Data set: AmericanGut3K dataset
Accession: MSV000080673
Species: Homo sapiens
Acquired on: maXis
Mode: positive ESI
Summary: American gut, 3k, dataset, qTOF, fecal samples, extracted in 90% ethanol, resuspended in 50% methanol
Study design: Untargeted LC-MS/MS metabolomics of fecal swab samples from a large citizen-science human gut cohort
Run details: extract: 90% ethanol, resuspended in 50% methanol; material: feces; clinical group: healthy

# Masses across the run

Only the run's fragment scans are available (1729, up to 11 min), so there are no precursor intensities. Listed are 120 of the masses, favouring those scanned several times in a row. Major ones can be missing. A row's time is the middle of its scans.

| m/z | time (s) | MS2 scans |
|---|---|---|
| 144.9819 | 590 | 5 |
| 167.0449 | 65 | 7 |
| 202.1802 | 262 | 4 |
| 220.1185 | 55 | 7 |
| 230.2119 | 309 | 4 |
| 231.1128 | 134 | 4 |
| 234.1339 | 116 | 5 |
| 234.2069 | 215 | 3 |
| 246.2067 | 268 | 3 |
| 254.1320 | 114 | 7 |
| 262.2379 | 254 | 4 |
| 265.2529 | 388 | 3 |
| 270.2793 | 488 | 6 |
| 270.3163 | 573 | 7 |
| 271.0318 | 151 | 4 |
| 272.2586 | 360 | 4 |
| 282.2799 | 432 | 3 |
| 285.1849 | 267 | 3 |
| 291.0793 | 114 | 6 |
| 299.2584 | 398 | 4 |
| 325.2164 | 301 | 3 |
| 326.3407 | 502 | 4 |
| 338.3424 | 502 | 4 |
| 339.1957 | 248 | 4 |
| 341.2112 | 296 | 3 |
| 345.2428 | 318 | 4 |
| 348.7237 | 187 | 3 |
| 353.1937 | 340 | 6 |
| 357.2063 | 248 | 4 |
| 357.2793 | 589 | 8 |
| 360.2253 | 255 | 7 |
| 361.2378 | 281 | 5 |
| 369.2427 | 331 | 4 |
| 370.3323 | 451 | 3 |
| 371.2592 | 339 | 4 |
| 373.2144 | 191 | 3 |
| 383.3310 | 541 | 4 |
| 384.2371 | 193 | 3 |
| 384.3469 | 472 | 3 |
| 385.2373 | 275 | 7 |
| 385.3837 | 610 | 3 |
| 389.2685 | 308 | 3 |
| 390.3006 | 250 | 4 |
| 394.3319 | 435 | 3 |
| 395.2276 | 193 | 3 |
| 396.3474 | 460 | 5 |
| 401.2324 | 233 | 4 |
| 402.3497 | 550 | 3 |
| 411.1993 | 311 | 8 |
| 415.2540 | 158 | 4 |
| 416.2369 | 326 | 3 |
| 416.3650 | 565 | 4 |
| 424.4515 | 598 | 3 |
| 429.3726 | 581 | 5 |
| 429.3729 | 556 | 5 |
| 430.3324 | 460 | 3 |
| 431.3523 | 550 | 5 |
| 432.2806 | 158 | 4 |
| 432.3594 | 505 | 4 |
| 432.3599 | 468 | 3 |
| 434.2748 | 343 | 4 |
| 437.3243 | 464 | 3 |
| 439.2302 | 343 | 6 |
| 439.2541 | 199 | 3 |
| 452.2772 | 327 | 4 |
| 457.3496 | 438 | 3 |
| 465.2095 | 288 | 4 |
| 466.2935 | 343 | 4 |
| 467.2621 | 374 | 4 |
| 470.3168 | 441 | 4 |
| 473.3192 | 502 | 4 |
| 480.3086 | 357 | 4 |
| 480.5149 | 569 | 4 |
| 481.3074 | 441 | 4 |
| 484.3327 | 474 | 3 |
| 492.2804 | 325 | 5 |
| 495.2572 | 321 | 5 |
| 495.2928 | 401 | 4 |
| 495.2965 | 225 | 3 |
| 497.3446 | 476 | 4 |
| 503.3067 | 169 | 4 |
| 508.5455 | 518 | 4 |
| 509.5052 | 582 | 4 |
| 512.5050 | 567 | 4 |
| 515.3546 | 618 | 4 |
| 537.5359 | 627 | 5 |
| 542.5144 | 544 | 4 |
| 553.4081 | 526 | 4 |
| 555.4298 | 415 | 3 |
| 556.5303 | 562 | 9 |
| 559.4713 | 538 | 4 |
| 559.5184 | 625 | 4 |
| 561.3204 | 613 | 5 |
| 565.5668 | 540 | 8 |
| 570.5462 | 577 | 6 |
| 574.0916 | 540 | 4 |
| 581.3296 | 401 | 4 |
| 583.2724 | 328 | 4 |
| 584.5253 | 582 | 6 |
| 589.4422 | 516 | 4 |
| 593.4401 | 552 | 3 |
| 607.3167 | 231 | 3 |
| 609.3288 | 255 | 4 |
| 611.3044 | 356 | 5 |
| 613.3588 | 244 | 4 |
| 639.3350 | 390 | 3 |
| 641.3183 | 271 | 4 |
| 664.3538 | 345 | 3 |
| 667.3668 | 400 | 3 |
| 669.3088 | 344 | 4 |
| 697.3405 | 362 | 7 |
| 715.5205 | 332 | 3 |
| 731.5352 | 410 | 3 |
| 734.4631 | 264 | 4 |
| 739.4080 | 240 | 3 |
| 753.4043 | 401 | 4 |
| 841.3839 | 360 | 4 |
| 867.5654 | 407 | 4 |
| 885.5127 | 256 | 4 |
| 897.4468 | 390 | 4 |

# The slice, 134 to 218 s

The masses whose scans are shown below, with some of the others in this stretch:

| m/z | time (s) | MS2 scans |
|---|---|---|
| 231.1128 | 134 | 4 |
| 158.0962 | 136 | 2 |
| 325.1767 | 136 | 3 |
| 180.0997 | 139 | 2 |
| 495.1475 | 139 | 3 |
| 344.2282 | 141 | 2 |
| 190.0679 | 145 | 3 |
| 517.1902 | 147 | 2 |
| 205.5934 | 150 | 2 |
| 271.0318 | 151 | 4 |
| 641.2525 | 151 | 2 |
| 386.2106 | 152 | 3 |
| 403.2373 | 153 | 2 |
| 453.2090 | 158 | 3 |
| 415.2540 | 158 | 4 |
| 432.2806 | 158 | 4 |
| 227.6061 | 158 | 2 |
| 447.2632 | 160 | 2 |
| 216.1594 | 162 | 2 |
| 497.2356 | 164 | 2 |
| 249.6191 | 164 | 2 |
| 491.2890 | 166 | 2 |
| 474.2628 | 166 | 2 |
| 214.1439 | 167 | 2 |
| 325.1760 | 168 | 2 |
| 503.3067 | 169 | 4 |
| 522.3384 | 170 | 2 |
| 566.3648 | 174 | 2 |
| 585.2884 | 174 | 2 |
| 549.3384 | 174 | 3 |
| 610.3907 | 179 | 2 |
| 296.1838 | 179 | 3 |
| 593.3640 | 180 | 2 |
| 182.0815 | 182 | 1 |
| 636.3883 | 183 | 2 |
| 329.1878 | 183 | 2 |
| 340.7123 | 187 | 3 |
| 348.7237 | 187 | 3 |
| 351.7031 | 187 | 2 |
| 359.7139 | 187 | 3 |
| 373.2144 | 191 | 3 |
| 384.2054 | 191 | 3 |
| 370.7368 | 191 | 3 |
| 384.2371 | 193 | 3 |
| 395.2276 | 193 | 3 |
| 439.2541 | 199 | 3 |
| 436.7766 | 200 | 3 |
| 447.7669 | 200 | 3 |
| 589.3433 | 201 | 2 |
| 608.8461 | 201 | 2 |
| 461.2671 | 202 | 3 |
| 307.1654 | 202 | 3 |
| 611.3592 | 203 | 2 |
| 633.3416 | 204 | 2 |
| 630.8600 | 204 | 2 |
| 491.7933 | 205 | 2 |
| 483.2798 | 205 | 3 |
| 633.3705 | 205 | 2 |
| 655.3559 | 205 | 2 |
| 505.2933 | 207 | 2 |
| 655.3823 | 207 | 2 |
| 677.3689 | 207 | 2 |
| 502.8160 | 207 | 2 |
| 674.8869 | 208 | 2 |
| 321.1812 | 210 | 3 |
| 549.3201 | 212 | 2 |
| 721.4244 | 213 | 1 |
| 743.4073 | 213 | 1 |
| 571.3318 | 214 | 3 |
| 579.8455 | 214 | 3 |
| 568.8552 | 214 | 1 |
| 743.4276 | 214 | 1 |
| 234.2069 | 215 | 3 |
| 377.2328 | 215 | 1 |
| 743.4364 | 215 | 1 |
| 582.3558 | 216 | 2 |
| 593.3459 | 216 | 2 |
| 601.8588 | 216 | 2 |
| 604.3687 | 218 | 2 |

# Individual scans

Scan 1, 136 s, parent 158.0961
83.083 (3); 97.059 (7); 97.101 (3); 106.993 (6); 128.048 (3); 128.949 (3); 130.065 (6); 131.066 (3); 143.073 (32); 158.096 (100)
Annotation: The ion is C11H12N+. Possibly formed in the source.
Peaks: 158.096 = C11H12N+ precursor; 143.073 = C10H9N+•; 130.065 = C9H8N+ loss of C2H4; 128.048 = C9H6N+ loss of C2H6

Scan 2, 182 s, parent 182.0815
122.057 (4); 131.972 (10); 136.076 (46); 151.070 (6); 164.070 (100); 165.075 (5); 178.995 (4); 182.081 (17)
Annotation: Likely formula C9H11NO3 ([M+H]+, ion C9H12NO3+).
Peaks: 182.081 = C9H12NO3+ precursor; 164.070 = C9H10NO2+ loss of H2O; 136.076 = C8H10NO+ loss of CH2O2

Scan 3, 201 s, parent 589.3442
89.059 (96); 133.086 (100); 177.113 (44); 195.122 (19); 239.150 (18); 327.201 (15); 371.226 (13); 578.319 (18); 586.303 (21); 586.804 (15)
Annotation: The ion is C26H53O14+. A better scan would help confirm this.
Peaks: 371.226 = C16H35O9+; 327.201 = C14H31O8+; 195.122 = C8H19O5+; 177.113 = C8H17O4+; 133.086 = C6H13O3+; 89.059 = C4H9O2+
Chance of each structure for C26H52O14 [M+H]+: COC(=O)CCOCCOCCOCCOCCOCCOCCOCCOCCOCCOCCOCCO: 0.07; CC(=O)OCCOCCOCCOCCOCCOCCOCCOCCOCCOCCOCCOCCO (in silico): 0.04; other: 0.89

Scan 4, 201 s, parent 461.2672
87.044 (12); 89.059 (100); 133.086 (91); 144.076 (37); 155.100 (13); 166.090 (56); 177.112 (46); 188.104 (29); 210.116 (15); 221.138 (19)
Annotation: Small ions: 144.076 C5H10N3O2+, 133.086 C6H13O3+, 89.059 C4H9O2+, 87.044 C4H7O2+. Often a marker: 133.086 (polyethylene glycol unit), 89.059 (polyethylene glycol unit); isomers are possible.

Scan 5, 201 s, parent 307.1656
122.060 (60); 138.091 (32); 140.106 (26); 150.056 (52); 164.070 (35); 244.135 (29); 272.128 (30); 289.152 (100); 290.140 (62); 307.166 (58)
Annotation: Likely formula C16H22N2O4 ([M+H]+, ion C16H23N2O4+). A better scan would help confirm this.
Peaks: 307.166 = C16H23N2O4+ precursor; 289.152 = C16H21N2O3+ loss of H2O; 272.128 = C16H18NO3+ loss of H2O + NH3; 164.070 = C9H10NO2+; 140.106 = C8H14NO+; 138.091 = C8H12NO+; 122.060 = C7H8NO+

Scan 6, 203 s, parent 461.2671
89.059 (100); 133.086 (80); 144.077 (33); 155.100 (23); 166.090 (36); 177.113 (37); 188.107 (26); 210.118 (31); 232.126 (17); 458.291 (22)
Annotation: Small ions: 89.059 C4H9O2+. Often a marker: 89.059 (polyethylene glycol unit); isomers are possible.

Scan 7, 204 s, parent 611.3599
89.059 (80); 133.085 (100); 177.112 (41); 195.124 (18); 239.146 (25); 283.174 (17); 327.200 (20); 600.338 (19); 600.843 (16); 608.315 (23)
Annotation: Small ions: 89.059 C4H9O2+. Often a marker: 89.059 (polyethylene glycol unit); isomers are possible.

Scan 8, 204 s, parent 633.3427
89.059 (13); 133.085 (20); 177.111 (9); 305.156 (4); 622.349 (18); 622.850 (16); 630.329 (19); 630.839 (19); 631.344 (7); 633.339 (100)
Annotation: Small ions: 89.059 C4H9O2+. Often a marker: 89.059 (polyethylene glycol unit); isomers are possible.

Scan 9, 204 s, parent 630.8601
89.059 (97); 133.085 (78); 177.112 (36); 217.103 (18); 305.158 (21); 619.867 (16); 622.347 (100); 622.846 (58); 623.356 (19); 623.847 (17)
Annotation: Small ions: 89.059 C4H9O2+. Often a marker: 89.059 (polyethylene glycol unit); isomers are possible.

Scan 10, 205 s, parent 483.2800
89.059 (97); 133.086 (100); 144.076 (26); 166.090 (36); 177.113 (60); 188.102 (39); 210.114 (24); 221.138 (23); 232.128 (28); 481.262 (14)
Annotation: Small ions: 89.059 C4H9O2+. Often a marker: 89.059 (polyethylene glycol unit); isomers are possible.

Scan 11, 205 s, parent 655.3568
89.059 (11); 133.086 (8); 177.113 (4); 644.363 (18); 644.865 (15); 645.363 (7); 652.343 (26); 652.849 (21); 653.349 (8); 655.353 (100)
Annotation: Small ions: 133.086 C6H13O3+, 89.059 C4H9O2+. Often a marker: 133.086 (polyethylene glycol unit), 89.059 (polyethylene glycol unit); isomers are possible.

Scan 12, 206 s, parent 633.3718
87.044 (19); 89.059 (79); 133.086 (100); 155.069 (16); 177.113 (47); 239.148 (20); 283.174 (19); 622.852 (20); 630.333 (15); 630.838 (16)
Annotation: Tentative composition C28H57O15+. A better scan would help confirm this.
Peaks: 283.174 = C12H27O7+; 239.148 = C10H23O6+; 177.113 = C8H17O4+; 155.069 = C8H11O3+; 133.086 = C6H13O3+; 89.059 = C4H9O2+; 87.044 = C4H7O2+
Chance of each structure for C28H56O15 [M+H]+: COC(=O)CCOCCOCCOCCOCCOCCOCCOCCOCCOCCOCCOCCOCCO: 0.27; CC(=O)OCCOCCOCCOCCOCCOCCOCCOCCOCCOCCOCCOCCOCCO: 0.12; other: 0.61

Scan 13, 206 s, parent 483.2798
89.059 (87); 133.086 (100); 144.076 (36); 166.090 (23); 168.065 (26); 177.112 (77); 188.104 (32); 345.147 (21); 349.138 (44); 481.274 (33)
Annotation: Small ions: 89.059 C4H9O2+. Often a marker: 89.059 (polyethylene glycol unit); isomers are possible.

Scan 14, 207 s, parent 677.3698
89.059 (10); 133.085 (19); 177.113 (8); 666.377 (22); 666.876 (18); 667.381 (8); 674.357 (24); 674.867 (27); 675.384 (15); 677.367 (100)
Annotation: Tentative composition C31H58NaO14+. Another ion of the same compound would help confirm this.

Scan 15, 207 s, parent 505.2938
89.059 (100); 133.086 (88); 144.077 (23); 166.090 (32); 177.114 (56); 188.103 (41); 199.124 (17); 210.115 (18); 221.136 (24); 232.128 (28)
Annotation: Small ions: 133.086 C6H13O3+, 89.059 C4H9O2+. Often a marker: 133.086 (polyethylene glycol unit), 89.059 (polyethylene glycol unit); isomers are possible.

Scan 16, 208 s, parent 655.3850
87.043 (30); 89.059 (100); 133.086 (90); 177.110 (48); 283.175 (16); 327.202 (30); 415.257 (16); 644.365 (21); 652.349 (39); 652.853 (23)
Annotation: Tentative composition C31H59O14+. A better scan would help confirm this.
Peaks: 327.202 = C14H31O8+; 283.175 = C12H27O7+; 133.086 = C6H13O3+; 89.059 = C4H9O2+; 87.043 = C4H7O2+

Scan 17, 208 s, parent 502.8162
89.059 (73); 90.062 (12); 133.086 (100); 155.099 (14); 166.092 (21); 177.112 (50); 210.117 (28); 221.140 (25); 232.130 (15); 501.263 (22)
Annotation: Small ions: 133.086 C6H13O3+, 89.059 C4H9O2+. Often a marker: 133.086 (polyethylene glycol unit), 89.059 (polyethylene glycol unit); isomers are possible.

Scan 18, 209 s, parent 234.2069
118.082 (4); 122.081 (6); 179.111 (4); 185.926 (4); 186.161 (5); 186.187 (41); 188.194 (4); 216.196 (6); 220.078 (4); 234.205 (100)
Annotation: The ion is C12H28NO3+. A better scan would help confirm this.

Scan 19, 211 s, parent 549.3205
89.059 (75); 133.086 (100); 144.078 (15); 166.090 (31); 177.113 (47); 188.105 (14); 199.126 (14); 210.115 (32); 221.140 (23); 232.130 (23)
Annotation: Small ions: 89.059 C4H9O2+. Often a marker: 89.059 (polyethylene glycol unit); isomers are possible.

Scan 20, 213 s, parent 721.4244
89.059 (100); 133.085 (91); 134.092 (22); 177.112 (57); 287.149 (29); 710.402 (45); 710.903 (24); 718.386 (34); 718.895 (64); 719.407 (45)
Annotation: Small ions: 89.059 C4H9O2+. Often a marker: 89.059 (polyethylene glycol unit); isomers are possible.

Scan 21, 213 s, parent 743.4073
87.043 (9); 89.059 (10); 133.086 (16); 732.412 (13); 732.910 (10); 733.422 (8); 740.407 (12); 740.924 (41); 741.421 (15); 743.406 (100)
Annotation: Small ions: 133.086 C6H13O3+, 89.059 C4H9O2+, 87.043 C4H7O2+. Often a marker: 133.086 (polyethylene glycol unit), 89.059 (polyethylene glycol unit); isomers are possible.

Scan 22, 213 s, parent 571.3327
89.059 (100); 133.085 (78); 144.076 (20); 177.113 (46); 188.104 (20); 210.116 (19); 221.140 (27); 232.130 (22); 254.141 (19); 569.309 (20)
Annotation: Small ions: 144.076 C5H10N3O2+, 89.059 C4H9O2+. Often a marker: 89.059 (polyethylene glycol unit); isomers are possible.

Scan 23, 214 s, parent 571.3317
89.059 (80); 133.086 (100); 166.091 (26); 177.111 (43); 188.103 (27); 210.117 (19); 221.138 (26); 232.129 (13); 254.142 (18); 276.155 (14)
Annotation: Tentative composition C26H51O13+. Another ion of the same compound would help confirm this.
Peaks: 221.138 = C10H21O5+; 177.111 = C8H17O4+; 133.086 = C6H13O3+; 89.059 = C4H9O2+

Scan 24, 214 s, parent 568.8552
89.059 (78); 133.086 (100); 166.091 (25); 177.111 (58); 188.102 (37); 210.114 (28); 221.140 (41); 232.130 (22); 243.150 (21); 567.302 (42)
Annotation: Small ions: 133.086 C6H13O3+, 89.059 C4H9O2+. Often a marker: 133.086 (polyethylene glycol unit), 89.059 (polyethylene glycol unit); isomers are possible.

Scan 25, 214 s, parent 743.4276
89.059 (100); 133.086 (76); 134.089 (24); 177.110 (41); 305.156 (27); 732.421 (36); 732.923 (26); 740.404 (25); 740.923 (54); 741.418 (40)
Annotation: Small ions: 133.086 C6H13O3+, 89.059 C4H9O2+. Often a marker: 133.086 (polyethylene glycol unit), 89.059 (polyethylene glycol unit); isomers are possible.

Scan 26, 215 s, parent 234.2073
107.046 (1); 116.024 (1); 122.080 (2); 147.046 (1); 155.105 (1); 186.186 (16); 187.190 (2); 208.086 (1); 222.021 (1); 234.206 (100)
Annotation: Likely formula C12H27NO3 ([M+H]+, ion C12H28NO3+). A better scan would help confirm this.
Peaks: 234.206 = C12H28NO3+ precursor; 186.186 = C11H24NO+ loss of CH4O2; 122.080 = C4H12NO3+
Chance of each structure for C12H27NO3 [M+H]+: N,N-bis(2-hydroxyethyl)octan-1-amine oxide, CCCCCCCC[N+]([O-])(CCO)CCO: 0.48; CCCCC(CC)C[N+]([O-])(CCO)CCO (in silico): 0.03; other: 0.49

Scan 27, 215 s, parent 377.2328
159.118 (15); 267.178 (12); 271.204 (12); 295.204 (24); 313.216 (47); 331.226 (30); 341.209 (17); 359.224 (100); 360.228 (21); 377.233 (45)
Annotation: Likely formula C22H32O5 ([M+H]+, ion C22H33O5+).

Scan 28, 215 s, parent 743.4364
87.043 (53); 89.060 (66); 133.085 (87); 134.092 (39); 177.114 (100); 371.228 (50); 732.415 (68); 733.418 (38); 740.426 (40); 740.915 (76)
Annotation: Small ions: 89.060 C4H9O2+. Often a marker: 89.060 (polyethylene glycol unit); isomers are possible.

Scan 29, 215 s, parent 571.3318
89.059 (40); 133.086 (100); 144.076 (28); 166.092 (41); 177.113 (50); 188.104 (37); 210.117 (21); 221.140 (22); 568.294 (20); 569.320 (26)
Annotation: Small ions: 144.076 C5H10N3O2+, 89.059 C4H9O2+. Often a marker: 89.059 (polyethylene glycol unit); isomers are possible.

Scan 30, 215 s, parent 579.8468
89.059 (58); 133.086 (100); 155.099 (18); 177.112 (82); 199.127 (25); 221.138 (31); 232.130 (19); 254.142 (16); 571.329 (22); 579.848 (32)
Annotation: Small ions: 89.059 C4H9O2+. Often a marker: 89.059 (polyethylene glycol unit); isomers are possible.

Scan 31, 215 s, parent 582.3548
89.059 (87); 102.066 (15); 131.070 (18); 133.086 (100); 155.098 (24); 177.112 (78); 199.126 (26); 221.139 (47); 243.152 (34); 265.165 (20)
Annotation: Small ions: 133.086 C6H13O3+, 89.059 C4H9O2+. Often a marker: 133.086 (polyethylene glycol unit), 89.059 (polyethylene glycol unit); isomers are possible.

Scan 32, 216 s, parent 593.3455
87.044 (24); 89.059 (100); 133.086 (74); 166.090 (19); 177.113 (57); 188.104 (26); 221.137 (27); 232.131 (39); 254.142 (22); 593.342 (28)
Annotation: Small ions: 133.086 C6H13O3+, 89.059 C4H9O2+, 87.044 C4H7O2+. Often a marker: 133.086 (polyethylene glycol unit), 89.059 (polyethylene glycol unit); isomers are possible.

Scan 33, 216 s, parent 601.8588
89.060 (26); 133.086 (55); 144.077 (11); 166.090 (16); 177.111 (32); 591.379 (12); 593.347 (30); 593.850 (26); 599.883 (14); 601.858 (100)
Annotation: Small ions: 133.086 C6H13O3+, 89.060 C4H9O2+. Often a marker: 133.086 (polyethylene glycol unit), 89.060 (polyethylene glycol unit); isomers are possible.

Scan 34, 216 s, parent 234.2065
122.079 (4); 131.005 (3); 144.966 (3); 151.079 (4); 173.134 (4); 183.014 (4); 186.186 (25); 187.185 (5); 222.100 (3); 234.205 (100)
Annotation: The ion is C12H28NO3+. A better scan would help confirm this.

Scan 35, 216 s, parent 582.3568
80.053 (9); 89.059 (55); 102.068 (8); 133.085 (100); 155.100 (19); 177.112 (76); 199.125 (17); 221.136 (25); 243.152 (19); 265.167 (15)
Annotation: Tentative composition C38H48NO4+. Another ion of the same compound would help confirm this.
Peaks: 265.167 = C15H23NO3+•

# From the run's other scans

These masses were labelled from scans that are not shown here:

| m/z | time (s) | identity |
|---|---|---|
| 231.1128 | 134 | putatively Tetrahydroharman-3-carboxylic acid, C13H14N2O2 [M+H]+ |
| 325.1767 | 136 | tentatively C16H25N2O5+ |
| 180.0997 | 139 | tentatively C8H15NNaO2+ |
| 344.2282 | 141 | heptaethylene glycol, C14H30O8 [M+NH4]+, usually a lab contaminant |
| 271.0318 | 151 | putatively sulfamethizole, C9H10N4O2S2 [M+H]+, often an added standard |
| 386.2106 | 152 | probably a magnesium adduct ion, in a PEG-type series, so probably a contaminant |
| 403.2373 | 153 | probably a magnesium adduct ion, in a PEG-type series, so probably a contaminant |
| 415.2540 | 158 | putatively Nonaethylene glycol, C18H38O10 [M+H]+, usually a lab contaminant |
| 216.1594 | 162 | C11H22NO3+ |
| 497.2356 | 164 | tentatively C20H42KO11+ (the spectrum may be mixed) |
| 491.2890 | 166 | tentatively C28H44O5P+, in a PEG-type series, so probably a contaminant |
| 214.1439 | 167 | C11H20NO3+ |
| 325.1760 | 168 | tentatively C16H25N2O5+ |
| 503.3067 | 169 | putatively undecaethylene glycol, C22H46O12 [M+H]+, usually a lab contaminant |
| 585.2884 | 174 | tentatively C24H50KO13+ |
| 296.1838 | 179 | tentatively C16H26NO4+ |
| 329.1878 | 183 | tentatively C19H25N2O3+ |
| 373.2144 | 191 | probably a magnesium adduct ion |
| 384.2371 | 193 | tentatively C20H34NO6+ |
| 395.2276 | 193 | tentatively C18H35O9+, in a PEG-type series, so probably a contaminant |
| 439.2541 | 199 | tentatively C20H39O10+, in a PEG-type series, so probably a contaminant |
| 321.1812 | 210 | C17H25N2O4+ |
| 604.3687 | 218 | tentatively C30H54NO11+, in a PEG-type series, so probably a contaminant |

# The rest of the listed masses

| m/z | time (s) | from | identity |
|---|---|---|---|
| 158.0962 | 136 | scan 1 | C11H12N+ |
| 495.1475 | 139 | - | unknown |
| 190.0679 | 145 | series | probably an ethoxylated polymer, one of a series 44.026 Da apart in neutral mass |
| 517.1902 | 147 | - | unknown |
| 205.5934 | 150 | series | probably an ethoxylated polymer, one of a series 44.026 Da apart in neutral mass |
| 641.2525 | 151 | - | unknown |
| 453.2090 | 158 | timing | probably [M+K]+ of the molecule that gives 415.2540 (putatively Nonaethylene glycol), usually a lab contaminant |
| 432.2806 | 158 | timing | probably [M+NH4]+ of the molecule that gives 415.2540 (putatively Nonaethylene glycol), usually a lab contaminant |
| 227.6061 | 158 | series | probably an ethoxylated polymer, one of a series 44.026 Da apart in neutral mass |
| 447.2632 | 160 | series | probably an ethoxylated polymer, one of a series 44.026 Da apart in neutral mass |
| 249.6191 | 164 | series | probably an ethoxylated polymer, one of a series 44.026 Da apart in neutral mass |
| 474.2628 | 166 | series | probably an ethoxylated polymer, one of a series 44.026 Da apart in neutral mass |
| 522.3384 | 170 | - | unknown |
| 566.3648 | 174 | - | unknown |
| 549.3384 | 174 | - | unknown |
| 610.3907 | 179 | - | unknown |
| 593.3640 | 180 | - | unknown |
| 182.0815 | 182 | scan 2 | probably C9H11NO3 [M+H]+ |
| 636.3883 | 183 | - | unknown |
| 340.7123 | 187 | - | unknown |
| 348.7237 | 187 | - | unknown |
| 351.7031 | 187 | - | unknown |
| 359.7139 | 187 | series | probably an ethoxylated polymer, one of a series 44.026 Da apart in neutral mass |
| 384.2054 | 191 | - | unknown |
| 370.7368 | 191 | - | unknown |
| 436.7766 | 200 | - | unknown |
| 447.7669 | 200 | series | probably an ethoxylated polymer, one of a series 44.026 Da apart in neutral mass |
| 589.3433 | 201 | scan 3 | probably C26H53O14+, in a PEG-type series, so probably a contaminant |
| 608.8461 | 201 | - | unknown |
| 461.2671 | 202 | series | probably an ethoxylated polymer, one of a series 44.026 Da apart in neutral mass |
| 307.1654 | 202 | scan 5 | probably C16H22N2O4 [M+H]+ |
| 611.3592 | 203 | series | probably an ethoxylated polymer, one of a series 44.026 Da apart in neutral mass |
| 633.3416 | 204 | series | probably an ethoxylated polymer, one of a series 44.026 Da apart in neutral mass |
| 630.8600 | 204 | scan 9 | unknown |
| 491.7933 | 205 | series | probably an ethoxylated polymer, one of a series 44.026 Da apart in neutral mass |
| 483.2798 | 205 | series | probably an ethoxylated polymer, one of a series 44.026 Da apart in neutral mass |
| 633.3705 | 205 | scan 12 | tentatively C28H57O15+, in a PEG-type series, so probably a contaminant |
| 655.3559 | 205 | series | probably an ethoxylated polymer, one of a series 44.026 Da apart in neutral mass |
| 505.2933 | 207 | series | probably an ethoxylated polymer, one of a series 44.026 Da apart in neutral mass |
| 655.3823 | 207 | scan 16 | tentatively C31H59O14+, in a PEG-type series, so probably a contaminant |
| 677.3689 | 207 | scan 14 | tentatively C31H58NaO14+, in a PEG-type series, so probably a contaminant |
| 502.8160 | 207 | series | probably an ethoxylated polymer, one of a series 44.026 Da apart in neutral mass |
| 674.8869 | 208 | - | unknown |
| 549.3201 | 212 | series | probably an ethoxylated polymer, one of a series 44.026 Da apart in neutral mass |
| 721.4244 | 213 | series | probably an ethoxylated polymer, one of a series 44.026 Da apart in neutral mass |
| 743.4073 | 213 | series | probably an ethoxylated polymer, one of a series 44.026 Da apart in neutral mass |
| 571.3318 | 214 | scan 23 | tentatively C26H51O13+, in a PEG-type series, so probably a contaminant |
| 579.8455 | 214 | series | probably an ethoxylated polymer, one of a series 44.026 Da apart in neutral mass |
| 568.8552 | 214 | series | probably an ethoxylated polymer, one of a series 44.026 Da apart in neutral mass |
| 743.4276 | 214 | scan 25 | unknown |
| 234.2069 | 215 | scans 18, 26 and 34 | probably C12H27NO3 [M+H]+ |
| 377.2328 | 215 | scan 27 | probably C22H32O5 [M+H]+ |
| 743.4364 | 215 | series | probably an ethoxylated polymer, one of a series 44.026 Da apart in neutral mass |
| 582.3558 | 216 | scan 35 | tentatively C38H48NO4+, in a PEG-type series, so probably a contaminant |
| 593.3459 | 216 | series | probably an ethoxylated polymer, one of a series 44.026 Da apart in neutral mass |
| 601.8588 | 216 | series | probably an ethoxylated polymer, one of a series 44.026 Da apart in neutral mass |

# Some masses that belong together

- At 158 s, 3 masses probably come from one molecule, putatively Nonaethylene glycol (C18H38O10), usually a lab contaminant: 415.2540 [M+H]+, 432.2806 [M+NH4]+ and 453.2090 [M+K]+.